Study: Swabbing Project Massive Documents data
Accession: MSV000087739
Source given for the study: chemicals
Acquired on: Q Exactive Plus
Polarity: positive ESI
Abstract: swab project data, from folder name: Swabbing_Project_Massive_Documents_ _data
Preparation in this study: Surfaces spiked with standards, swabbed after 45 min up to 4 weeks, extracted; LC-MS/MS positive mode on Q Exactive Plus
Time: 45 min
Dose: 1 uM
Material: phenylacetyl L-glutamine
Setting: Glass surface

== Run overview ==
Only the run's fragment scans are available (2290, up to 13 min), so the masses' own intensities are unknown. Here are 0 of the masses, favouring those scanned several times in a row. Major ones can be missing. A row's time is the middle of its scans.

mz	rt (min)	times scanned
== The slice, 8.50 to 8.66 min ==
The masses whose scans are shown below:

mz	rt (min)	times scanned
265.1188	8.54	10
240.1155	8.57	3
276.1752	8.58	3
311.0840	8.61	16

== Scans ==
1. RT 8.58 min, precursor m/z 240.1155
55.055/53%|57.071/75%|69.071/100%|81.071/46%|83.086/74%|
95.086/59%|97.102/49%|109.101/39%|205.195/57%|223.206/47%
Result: Tentative composition C13H19ClNO+. A better scan would help confirm this. Estimated probability 0.74.
Peaks:
- 109.101 C8H13+
- 97.102 C7H13+
- 95.086 C7H11+
- 83.086 C6H11+
- 81.071 C6H9+
- 69.071 C5H9+
- 57.071 C4H9+
- 55.055 C4H7+

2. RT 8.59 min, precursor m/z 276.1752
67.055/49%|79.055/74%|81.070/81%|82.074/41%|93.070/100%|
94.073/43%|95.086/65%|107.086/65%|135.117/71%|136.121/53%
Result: The ion is C20H22N+. A better scan would help confirm this. Estimated probability 0.96.
Peaks:
- 135.117 C10H15+
- 107.086 C8H11+
- 95.086 C7H11+
- 93.070 C7H9+
- 81.070 C6H9+
- 79.055 C6H7+
- 67.055 C5H7+

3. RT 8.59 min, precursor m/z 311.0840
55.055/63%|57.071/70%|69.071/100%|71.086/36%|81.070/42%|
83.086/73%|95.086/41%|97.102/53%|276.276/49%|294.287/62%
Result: Fragments with one fitting formula: 97.102 C7H13+, 95.086 C7H11+, 83.086 C6H11+, 81.070 C6H9+, 71.086 C5H11+, 69.071 C5H9+, 57.071 C4H9+, 55.055 C4H7+.

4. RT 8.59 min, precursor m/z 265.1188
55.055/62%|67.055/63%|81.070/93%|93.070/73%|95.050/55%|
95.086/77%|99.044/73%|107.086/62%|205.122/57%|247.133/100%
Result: The ion is C13H17N2O4+. Estimated probability 0.98. Class: Carboxylic acids and derivatives. A better scan would help confirm this.
Peaks:
- 107.086 C8H11+
- 99.044 C5H7O2+
- 95.086 C7H11+
- 95.050 C6H7O+
- 93.070 C7H9+
- 81.070 C6H9+
- 67.055 C5H7+
- 55.055 C4H7+

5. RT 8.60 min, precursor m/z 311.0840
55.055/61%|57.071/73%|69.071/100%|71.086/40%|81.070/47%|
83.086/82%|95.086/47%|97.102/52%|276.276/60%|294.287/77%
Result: Fragments with one fitting formula: 97.102 C7H13+, 95.086 C7H11+, 83.086 C6H11+, 81.070 C6H9+, 71.086 C5H11+, 69.071 C5H9+, 57.071 C4H9+, 55.055 C4H7+.

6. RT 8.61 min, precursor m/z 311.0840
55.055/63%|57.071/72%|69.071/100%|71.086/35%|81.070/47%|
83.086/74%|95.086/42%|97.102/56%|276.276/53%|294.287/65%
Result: Fragments with one fitting formula: 97.102 C7H13+, 95.086 C7H11+, 83.086 C6H11+, 81.070 C6H9+, 71.086 C5H11+, 69.071 C5H9+, 57.071 C4H9+, 55.055 C4H7+.

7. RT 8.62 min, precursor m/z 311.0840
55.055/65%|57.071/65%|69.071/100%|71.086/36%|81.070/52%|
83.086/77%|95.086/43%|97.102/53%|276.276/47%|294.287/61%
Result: Fragments with one fitting formula: 97.102 C7H13+, 95.086 C7H11+, 83.086 C6H11+, 81.070 C6H9+, 71.086 C5H11+, 69.071 C5H9+, 57.071 C4H9+, 55.055 C4H7+.

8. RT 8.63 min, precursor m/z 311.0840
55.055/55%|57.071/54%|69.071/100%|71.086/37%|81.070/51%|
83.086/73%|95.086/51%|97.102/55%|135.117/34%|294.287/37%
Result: Fragments with one fitting formula: 97.102 C7H13+, 95.086 C7H11+, 83.086 C6H11+, 81.070 C6H9+, 71.086 C5H11+, 69.071 C5H9+, 57.071 C4H9+, 55.055 C4H7+.

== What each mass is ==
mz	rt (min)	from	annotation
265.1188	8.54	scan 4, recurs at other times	probably C13H17N2O4+ (perhaps background, or a peak's tail)
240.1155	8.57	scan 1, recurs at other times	tentatively C13H19ClNO+ (perhaps background, or a peak's tail)
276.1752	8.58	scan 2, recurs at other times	probably C20H22N+ (perhaps background, or a peak's tail)
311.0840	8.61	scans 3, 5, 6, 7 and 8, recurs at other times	unknown (perhaps background, or a peak's tail)